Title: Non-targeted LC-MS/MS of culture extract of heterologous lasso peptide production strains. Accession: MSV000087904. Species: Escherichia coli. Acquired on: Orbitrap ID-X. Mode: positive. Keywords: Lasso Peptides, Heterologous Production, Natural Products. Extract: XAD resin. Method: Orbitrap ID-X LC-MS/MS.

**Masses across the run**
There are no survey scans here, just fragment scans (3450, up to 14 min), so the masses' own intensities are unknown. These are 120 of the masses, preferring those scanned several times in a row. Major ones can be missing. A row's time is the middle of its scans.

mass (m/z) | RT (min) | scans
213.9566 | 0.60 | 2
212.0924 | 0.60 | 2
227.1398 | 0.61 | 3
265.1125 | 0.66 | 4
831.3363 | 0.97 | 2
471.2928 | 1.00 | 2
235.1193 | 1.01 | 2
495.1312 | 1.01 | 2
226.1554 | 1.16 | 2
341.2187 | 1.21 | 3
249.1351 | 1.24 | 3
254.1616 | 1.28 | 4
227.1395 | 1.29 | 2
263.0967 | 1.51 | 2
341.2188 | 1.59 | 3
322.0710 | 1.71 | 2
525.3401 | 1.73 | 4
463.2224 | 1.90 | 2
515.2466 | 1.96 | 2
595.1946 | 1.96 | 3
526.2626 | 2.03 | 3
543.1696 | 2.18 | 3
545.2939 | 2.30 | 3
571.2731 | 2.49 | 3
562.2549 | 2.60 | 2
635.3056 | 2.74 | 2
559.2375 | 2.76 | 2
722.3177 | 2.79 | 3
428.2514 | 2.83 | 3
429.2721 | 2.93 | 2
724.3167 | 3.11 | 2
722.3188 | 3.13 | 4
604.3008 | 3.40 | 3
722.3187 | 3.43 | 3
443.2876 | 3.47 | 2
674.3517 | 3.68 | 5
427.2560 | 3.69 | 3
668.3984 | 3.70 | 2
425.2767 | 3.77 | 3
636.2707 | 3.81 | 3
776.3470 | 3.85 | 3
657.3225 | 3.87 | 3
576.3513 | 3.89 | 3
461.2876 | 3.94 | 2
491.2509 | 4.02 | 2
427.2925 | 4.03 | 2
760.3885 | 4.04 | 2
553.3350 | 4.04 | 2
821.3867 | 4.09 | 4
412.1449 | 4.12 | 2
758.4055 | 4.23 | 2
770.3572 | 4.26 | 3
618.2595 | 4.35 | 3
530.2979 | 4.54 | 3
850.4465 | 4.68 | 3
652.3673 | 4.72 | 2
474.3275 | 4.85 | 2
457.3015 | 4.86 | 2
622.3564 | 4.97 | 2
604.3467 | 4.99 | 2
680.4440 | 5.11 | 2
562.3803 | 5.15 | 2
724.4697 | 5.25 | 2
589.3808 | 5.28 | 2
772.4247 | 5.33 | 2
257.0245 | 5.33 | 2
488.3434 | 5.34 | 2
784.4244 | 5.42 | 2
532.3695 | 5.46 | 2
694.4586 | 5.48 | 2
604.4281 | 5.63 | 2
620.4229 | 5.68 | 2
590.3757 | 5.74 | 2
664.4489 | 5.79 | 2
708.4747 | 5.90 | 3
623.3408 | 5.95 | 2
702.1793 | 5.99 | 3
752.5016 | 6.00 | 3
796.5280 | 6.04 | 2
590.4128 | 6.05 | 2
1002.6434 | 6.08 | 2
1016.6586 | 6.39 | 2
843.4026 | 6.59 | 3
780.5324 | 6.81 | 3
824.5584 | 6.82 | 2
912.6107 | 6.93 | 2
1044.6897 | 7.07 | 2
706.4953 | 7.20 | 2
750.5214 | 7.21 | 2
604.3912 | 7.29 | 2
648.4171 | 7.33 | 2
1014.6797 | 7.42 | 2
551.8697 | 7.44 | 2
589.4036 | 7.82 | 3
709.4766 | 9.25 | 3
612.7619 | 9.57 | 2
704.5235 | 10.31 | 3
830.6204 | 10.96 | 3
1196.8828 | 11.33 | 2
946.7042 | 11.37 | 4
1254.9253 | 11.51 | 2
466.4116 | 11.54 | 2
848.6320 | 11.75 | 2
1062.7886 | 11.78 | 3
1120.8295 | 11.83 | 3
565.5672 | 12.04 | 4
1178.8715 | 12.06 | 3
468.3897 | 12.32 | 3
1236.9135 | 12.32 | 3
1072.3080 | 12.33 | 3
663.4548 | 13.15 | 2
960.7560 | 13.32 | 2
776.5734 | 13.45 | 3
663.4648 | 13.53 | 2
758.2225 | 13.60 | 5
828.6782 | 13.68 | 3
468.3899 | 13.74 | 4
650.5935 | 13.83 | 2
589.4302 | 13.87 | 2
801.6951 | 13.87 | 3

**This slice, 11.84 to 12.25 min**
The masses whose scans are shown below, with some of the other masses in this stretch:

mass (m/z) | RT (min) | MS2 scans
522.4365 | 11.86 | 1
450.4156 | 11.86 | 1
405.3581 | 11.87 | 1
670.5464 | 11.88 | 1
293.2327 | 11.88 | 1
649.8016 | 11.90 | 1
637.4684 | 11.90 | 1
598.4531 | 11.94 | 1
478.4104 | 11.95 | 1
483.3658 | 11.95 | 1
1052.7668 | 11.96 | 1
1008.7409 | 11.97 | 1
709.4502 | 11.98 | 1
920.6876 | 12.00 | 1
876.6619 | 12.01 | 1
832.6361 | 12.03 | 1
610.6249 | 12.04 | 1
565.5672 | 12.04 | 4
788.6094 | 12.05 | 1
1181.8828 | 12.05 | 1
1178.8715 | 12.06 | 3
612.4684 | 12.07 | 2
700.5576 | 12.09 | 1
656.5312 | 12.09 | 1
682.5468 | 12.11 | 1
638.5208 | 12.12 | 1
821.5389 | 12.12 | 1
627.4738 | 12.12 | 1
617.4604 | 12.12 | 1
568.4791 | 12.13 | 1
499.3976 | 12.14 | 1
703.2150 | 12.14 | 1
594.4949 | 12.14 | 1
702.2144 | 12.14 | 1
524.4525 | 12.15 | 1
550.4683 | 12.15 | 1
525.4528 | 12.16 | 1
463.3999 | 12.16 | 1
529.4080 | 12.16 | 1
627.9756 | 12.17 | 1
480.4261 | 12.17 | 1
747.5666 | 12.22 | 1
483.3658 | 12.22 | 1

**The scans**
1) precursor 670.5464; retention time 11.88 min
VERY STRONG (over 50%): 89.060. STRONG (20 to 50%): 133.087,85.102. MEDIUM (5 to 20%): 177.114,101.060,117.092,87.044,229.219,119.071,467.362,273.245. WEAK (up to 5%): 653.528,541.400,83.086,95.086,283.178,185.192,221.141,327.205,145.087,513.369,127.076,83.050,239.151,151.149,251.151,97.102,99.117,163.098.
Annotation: Tentatively CCCCCCCCCCCCCCCCCOCCOCCOCCOCCOCCOCCOCCOCCOCCO or a related isomer (C35H72O10, [M+NH4]+). Confidence 0.51. Likely class: Organooxygen compounds.
Fragment ions:
- 119.071 = C5H11O3+
- 117.092 = C6H13O2+
- 101.060 = C5H9O2+
- 87.044 = C4H7O2+
- 85.102 = C6H13+
Chance of each structure for C35H72O10 [M+NH4]+:
- CCCCCCCCCCCCCCCCCOCCOCCOCCOCCOCCOCCOCCOCCOCCO (0.43)
- CCCCCCCCCCCCCCCOCCOCCOCCOCCOCCOCCOCCOCCOCCOCC (0.05)
- not listed (0.52)

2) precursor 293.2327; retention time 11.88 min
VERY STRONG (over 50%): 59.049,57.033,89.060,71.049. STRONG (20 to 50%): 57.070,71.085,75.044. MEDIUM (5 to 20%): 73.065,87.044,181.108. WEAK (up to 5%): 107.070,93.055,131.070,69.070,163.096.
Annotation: Likely formula C15H32O5 ([M+H]+, ion C15H33O5+). Confidence 1.00. Likely class: Glycerolipids.
Fragment ions:
- 181.108 = C7H17O5+
- 107.070 = C4H11O3+
- 93.055 = C3H9O3+
- 89.060 = C4H9O2+
- 87.044 = C4H7O2+
- 75.044 = C3H7O2+
- 73.065 = C4H9O+
- 71.085 = C5H11+
- 71.049 = C4H7O+
- 59.049 = C3H7O+
- 57.070 = C4H9+
- 57.033 = C3H5O+

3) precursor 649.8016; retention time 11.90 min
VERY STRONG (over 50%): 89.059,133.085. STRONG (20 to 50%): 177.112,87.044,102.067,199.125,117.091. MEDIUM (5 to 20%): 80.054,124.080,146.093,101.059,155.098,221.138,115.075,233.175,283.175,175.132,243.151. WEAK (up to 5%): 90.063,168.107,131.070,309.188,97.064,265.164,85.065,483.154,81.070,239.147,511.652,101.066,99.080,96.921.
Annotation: Small ions: 89.059 C4H9O2+, 87.044 C4H7O2+. No formula scored well. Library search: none.

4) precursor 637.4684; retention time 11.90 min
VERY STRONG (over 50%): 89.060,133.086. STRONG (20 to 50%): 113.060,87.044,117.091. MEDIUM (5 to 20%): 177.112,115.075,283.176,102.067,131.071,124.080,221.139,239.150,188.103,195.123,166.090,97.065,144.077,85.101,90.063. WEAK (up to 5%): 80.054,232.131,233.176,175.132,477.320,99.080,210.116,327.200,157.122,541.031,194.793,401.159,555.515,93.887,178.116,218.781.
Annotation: Tentative composition C37H65O8+. Confidence 0.51.
Fragment ions:
- 477.320 = C28H45O6+
- 283.176 = C12H27O7+
- 239.150 = C10H23O6+
- 195.123 = C8H19O5+
- 175.132 = C9H19O3+
- 131.071 = C6H11O3+
- 117.091 = C6H13O2+
- 115.075 = C6H11O2+
- 113.060 = C6H9O2+
- 99.080 = C6H11O+
- 97.065 = C6H9O+
- 87.044 = C4H7O2+
- 85.101 = C6H13+

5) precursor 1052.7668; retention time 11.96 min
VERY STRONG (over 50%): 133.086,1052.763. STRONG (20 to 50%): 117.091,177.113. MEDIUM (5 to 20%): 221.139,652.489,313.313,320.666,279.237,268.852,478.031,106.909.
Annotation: Likely formula C52H106O19 ([M+NH4]+, ion C52H110NO19+). Confidence 0.76.
Fragment ions:
- 1052.763 = C52H110NO19+ precursor
- 221.139 = C10H21O5+
- 177.113 = C8H17O4+
- 117.091 = C6H13O2+
Chance of each structure for C52H106O19 [M+NH4]+:
- CCCCCCCCCCCCCCCCOCCOCCOCCOCCOCCOCCOCCOCCOCCOCCOCCOCCOCCOCCOCCOCCOCCOCCO (0.45)
- not listed (0.55)

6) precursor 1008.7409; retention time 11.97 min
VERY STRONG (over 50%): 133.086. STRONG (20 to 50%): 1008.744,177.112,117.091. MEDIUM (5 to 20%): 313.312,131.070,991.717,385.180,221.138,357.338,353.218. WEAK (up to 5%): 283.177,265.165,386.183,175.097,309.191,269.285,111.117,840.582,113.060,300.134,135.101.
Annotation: Likely formula C50H102O18 ([M+NH4]+, ion C50H106NO18+). Confidence 0.87.
Fragment ions:
- 1008.744 = C50H106NO18+ precursor
- 991.717 = C50H103O18+ (loss of NH3)
- 385.180 = C26H25O3+
- 357.338 = C22H45O3+
- 353.218 = C16H33O8+
- 309.191 = C14H29O7+
- 265.165 = C12H25O6+
- 221.138 = C10H21O5+
- 177.112 = C8H17O4+
- 175.097 = C8H15O4+
- 131.070 = C6H11O3+
- 117.091 = C6H13O2+
Chance of each structure for C50H102O18 [M+NH4]+:
- CCCCCCCCCCCCCCCCOCCOCCOCCOCCOCCOCCOCCOCCOCCOCCOCCOCCOCCOCCOCCOCCOCCO (0.52)
- not listed (0.48)

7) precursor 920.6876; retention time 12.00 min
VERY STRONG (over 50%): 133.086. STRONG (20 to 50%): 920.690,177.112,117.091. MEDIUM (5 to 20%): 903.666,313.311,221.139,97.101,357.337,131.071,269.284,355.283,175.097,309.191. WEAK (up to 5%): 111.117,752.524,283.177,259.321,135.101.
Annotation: Likely formula C46H94O16 ([M+NH4]+, ion C46H98NO16+). Confidence 0.79.
Fragment ions:
- 920.690 = C46H98NO16+ precursor
- 903.666 = C46H95O16+ (loss of NH3)
- 357.337 = C22H45O3+
- 355.283 = C21H39O4+
- 313.311 = C20H41O2+
- 309.191 = C14H29O7+
- 269.284 = C18H37O+
- 221.139 = C10H21O5+
- 177.112 = C8H17O4+
- 175.097 = C8H15O4+
- 131.071 = C6H11O3+
- 117.091 = C6H13O2+
- 111.117 = C8H15+
- 97.101 = C7H13+
Chance of each structure for C46H94O16 [M+NH4]+:
- CCCCCCCCCCCCCCCCOCCOCCOCCOCCOCCOCCOCCOCCOCCOCCOCCOCCOCCOCCOCCO (0.45)
- not listed (0.55)

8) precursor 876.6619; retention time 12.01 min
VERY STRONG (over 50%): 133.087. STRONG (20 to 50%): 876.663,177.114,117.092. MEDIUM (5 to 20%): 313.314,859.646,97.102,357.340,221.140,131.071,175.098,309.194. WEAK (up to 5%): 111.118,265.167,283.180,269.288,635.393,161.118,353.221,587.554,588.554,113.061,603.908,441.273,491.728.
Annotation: Small ions: 117.092 C6H13O2+, 97.102 C7H13+. No formula scored well. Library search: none.

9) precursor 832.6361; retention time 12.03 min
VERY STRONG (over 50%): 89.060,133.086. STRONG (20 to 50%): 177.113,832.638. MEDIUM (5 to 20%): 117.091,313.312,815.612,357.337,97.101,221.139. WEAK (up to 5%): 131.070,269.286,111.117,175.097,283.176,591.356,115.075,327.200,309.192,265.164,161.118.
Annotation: Likely formula C42H86O14 ([M+NH4]+, ion C42H90NO14+). Confidence 0.93. Likely class: Organooxygen compounds.
Fragment ions:
- 832.638 = C42H90NO14+ precursor
- 815.612 = C42H87O14+ (loss of NH3)
- 357.337 = C22H45O3+
- 313.312 = C20H41O2+
- 221.139 = C10H21O5+
- 177.113 = C8H17O4+
- 131.070 = C6H11O3+
- 117.091 = C6H13O2+
- 97.101 = C7H13+
- 89.060 = C4H9O2+

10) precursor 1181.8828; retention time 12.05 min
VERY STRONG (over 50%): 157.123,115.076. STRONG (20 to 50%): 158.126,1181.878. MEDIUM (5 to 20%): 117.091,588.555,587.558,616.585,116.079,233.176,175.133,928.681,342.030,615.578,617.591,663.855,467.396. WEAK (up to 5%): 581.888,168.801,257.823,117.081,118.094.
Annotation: Small ions: 157.123 C9H17O2+, 117.091 C6H13O2+, 115.076 C6H11O2+. No formula scored well. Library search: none.

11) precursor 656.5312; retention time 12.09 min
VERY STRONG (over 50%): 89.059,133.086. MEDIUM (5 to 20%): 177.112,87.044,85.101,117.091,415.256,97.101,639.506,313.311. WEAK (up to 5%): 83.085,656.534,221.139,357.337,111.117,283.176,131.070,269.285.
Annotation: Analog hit: Polidocanol | CCCCCCCCCCCCOCCOCCOCCOCCOCCOCCOCCOCCOCCO | [M+NH4]+ | delta +56.0626 | +C4H8. Ion C34H74NO10+, neutral C34H70O10. Probably C4H8 more (longer chain); the site is not known. The link is tentative.
Fragment ions:
- 656.534 = C34H74NO10+ precursor
- 639.506 = C34H71O10+ (loss of NH3)
- 415.256 = C18H39O10+
- 357.337 = C22H45O3+
- 313.311 = C20H41O2+
- 283.176 = C12H27O7+
- 269.285 = C18H37O+
- 131.070 = C6H11O3+
- 117.091 = C6H13O2+
- 111.117 = C8H15+
- 97.101 = C7H13+
- 87.044 = C4H7O2+
- 85.101 = C6H13+
- 83.085 = C6H11+

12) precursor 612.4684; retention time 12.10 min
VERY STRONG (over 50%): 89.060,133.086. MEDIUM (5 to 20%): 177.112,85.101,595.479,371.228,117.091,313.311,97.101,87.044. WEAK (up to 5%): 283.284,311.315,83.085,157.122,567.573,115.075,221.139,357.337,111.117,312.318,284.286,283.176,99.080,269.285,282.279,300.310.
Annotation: Likely formula C31H62O10 ([M+NH4]+, ion C31H66NO10+). Confidence 0.78.
Fragment ions:
- 371.228 = C16H35O9+
- 313.311 = C20H41O2+
- 177.112 = C8H17O4+
- 117.091 = C6H13O2+
- 97.101 = C7H13+
- 89.060 = C4H9O2+
- 87.044 = C4H7O2+
- 85.101 = C6H13+
- 83.085 = C6H11+

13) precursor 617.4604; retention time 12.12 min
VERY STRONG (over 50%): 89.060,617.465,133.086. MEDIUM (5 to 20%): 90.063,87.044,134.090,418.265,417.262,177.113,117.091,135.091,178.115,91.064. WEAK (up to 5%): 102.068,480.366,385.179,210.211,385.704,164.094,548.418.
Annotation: Small ions: 117.091 C6H13O2+, 89.060 C4H9O2+, 87.044 C4H7O2+. No formula scored well. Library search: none.

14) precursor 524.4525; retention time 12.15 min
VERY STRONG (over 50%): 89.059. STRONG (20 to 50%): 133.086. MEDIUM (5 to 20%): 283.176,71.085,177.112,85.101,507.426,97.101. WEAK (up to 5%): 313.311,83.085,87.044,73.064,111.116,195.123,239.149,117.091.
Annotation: Tentatively CCCCCCCCCCCCCCCCOCCOCCOCCOCCOCCOCCO or a related isomer (C28H58O7, [M+NH4]+). Confidence 0.56. Likely class: Organooxygen compounds.
Fragment ions:
- 507.426 = C28H59O7+ (loss of NH3)
- 283.176 = C12H27O7+
- 97.101 = C7H13+
- 85.101 = C6H13+
- 71.085 = C5H11+

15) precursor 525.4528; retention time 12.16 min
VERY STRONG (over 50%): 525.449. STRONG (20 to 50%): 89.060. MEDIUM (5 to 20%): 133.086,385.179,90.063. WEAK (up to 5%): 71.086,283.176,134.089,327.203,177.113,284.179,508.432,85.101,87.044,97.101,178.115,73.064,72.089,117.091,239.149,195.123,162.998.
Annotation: Small ions: 89.060 C4H9O2+, 85.101 C6H13+, 71.086 C5H11+. No formula scored well. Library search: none.

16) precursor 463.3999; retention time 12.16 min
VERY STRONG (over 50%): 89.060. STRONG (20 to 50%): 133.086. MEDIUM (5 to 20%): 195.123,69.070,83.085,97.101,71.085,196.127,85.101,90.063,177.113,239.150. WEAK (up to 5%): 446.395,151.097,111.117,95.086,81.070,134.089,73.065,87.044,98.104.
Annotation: Likely formula C26H54O6 ([M+H]+, ion C26H55O6+). Confidence 0.96. Likely class: Organooxygen compounds.
Fragment ions:
- 239.150 = C10H23O6+
- 195.123 = C8H19O5+
- 151.097 = C6H15O4+
- 97.101 = C7H13+
- 85.101 = C6H13+
- 83.085 = C6H11+
- 71.085 = C5H11+
- 69.070 = C5H9+
Chance of each structure for C26H54O6 [M+H]+:
- 2-[2-[2-[2-(2-hexadecoxyethoxy)ethoxy]ethoxy]ethoxy]ethanol, CCCCCCCCCCCCCCCCOCCOCCOCCOCCOCCO (0.49)
- not listed (0.51)

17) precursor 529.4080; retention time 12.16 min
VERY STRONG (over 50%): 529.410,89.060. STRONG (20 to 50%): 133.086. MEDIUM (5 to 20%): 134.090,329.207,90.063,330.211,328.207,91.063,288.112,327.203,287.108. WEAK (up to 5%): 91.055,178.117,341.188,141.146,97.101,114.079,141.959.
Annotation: Appears at about the same time as scan 14, and together they fit one molecule, C28H58O7, as [M+NH4]+ there and [M+Na]+ here. Tentatively CCCCCCCCCCCCCCCCOCCOCCOCCOCCOCCOCCO or a related isomer (C28H58O7, [M+Na]+). Confidence 0.52. Likely class: Organooxygen compounds. Another ion of the same compound would help confirm this.
Fragment ions:
- 529.410 = C28H58NaO7+ precursor
- 97.101 = C7H13+
- 91.055 = C7H7+

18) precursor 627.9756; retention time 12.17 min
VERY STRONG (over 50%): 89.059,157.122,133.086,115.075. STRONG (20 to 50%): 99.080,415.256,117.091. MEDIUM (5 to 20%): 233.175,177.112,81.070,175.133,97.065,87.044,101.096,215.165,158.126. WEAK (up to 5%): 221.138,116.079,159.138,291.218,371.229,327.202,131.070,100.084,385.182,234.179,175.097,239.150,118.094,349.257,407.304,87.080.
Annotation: Small ions: 157.122 C9H17O2+, 89.059 C4H9O2+, 87.044 C4H7O2+, 81.070 C6H9+. No formula scored well. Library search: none.

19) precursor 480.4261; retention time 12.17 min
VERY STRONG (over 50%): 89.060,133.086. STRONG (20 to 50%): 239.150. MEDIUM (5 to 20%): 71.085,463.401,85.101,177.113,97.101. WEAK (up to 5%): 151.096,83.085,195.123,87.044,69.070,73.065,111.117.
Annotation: Appears at about the same time as scan 16, and the two masses fit one molecule, C26H54O6, as [M+H]+ there and [M+NH4]+ here. So this ion is probably C26H58NO6+.
Fragment ions:
- 463.401 = C26H55O6+ (loss of NH3)
- 239.150 = C10H23O6+
- 151.096 = C6H15O4+
- 97.101 = C7H13+
- 85.101 = C6H13+
- 83.085 = C6H11+
- 71.085 = C5H11+
Chance of each structure for C26H54O6 [M+NH4]+:
- 2-[2-[2-[2-(2-hexadecoxyethoxy)ethoxy]ethoxy]ethoxy]ethanol, CCCCCCCCCCCCCCCCOCCOCCOCCOCCOCCO (0.48)
- not listed (0.52)

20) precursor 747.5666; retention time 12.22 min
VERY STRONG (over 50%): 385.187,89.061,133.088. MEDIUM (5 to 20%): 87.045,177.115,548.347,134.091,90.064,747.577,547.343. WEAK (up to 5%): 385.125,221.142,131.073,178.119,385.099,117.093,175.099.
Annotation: Tentative composition C37H80NO13+. The selected precursor is its M+1 isotope peak. Confidence 0.60.

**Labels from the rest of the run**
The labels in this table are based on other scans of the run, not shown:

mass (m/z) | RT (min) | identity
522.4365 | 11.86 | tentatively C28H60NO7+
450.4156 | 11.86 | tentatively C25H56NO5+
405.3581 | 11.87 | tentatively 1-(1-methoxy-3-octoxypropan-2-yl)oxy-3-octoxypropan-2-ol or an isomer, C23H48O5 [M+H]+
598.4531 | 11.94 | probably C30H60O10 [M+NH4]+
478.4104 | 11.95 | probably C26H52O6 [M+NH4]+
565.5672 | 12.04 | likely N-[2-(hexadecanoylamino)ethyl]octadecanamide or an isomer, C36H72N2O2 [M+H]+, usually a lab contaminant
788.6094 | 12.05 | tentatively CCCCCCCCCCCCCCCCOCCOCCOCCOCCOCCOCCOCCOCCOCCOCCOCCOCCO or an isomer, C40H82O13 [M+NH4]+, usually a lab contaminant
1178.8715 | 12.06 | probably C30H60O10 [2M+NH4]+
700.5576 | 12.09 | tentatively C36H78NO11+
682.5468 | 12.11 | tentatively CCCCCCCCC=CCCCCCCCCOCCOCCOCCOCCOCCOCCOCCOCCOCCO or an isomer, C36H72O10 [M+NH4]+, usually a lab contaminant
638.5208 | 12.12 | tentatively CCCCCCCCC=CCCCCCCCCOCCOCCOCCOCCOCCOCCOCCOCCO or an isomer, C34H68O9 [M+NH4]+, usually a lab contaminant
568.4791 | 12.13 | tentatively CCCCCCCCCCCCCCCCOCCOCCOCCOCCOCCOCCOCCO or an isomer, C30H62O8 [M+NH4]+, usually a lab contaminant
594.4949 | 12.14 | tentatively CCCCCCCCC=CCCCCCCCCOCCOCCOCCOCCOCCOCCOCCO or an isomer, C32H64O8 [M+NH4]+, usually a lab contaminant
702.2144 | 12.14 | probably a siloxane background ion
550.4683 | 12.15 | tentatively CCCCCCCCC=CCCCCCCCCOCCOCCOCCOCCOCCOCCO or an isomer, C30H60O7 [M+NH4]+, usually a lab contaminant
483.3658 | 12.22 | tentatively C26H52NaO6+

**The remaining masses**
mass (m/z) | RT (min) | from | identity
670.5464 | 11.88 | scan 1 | tentatively CCCCCCCCCCCCCCCCCOCCOCCOCCOCCOCCOCCOCCOCCOCCO or an isomer, C35H72O10 [M+NH4]+, usually a lab contaminant
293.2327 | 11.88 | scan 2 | probably C15H32O5 [M+H]+
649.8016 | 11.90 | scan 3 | unknown
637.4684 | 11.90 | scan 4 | tentatively C37H65O8+
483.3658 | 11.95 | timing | probably [M+Na]+ of the molecule that gives 478.4104 (C26H52O6)
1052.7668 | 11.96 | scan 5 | probably C52H106O19 [M+NH4]+
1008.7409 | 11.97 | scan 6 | probably C50H102O18 [M+NH4]+
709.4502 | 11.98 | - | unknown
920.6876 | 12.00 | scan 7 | probably C46H94O16 [M+NH4]+
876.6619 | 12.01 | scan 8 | unknown
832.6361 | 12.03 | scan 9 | probably C42H86O14 [M+NH4]+
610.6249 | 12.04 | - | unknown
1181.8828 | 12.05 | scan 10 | unknown
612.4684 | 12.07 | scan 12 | probably C31H62O10 [M+NH4]+
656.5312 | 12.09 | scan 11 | probably C34H70O10 [M+NH4]+
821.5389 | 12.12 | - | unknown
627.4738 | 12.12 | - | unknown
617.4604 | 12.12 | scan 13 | unknown
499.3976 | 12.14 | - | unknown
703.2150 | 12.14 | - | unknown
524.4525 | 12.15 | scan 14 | tentatively CCCCCCCCCCCCCCCCOCCOCCOCCOCCOCCOCCO or an isomer, C28H58O7 [M+NH4]+, usually a lab contaminant
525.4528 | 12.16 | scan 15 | unknown
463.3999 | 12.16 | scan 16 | probably C26H54O6 [M+H]+
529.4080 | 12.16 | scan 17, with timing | probably [M+Na]+ of the molecule that gives 524.4525 (tentatively CCCCCCCCCCCCCCCCOCCOCCOCCOCCOCCOCCO or an isomer), usually a lab contaminant
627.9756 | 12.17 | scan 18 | unknown
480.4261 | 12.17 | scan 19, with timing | probably [M+NH4]+ of the molecule that gives 463.3999 (C26H54O6)
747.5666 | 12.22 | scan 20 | perhaps an isotope peak of C37H80NO13+

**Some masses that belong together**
- At 11.95 min, 2 masses probably come from one molecule, C26H52O6: 478.4104 [M+NH4]+ and 483.3658 [M+Na]+.
- At 12.15 min, 2 masses probably come from one molecule, tentatively CCCCCCCCCCCCCCCCOCCOCCOCCOCCOCCOCCO or an isomer (C28H58O7), usually a lab contaminant: 524.4525 [M+NH4]+ and 529.4080 [M+Na]+.
- At 12.16 min, 2 masses probably come from one molecule, C26H54O6: 463.3999 [M+H]+ and 480.4261 [M+NH4]+.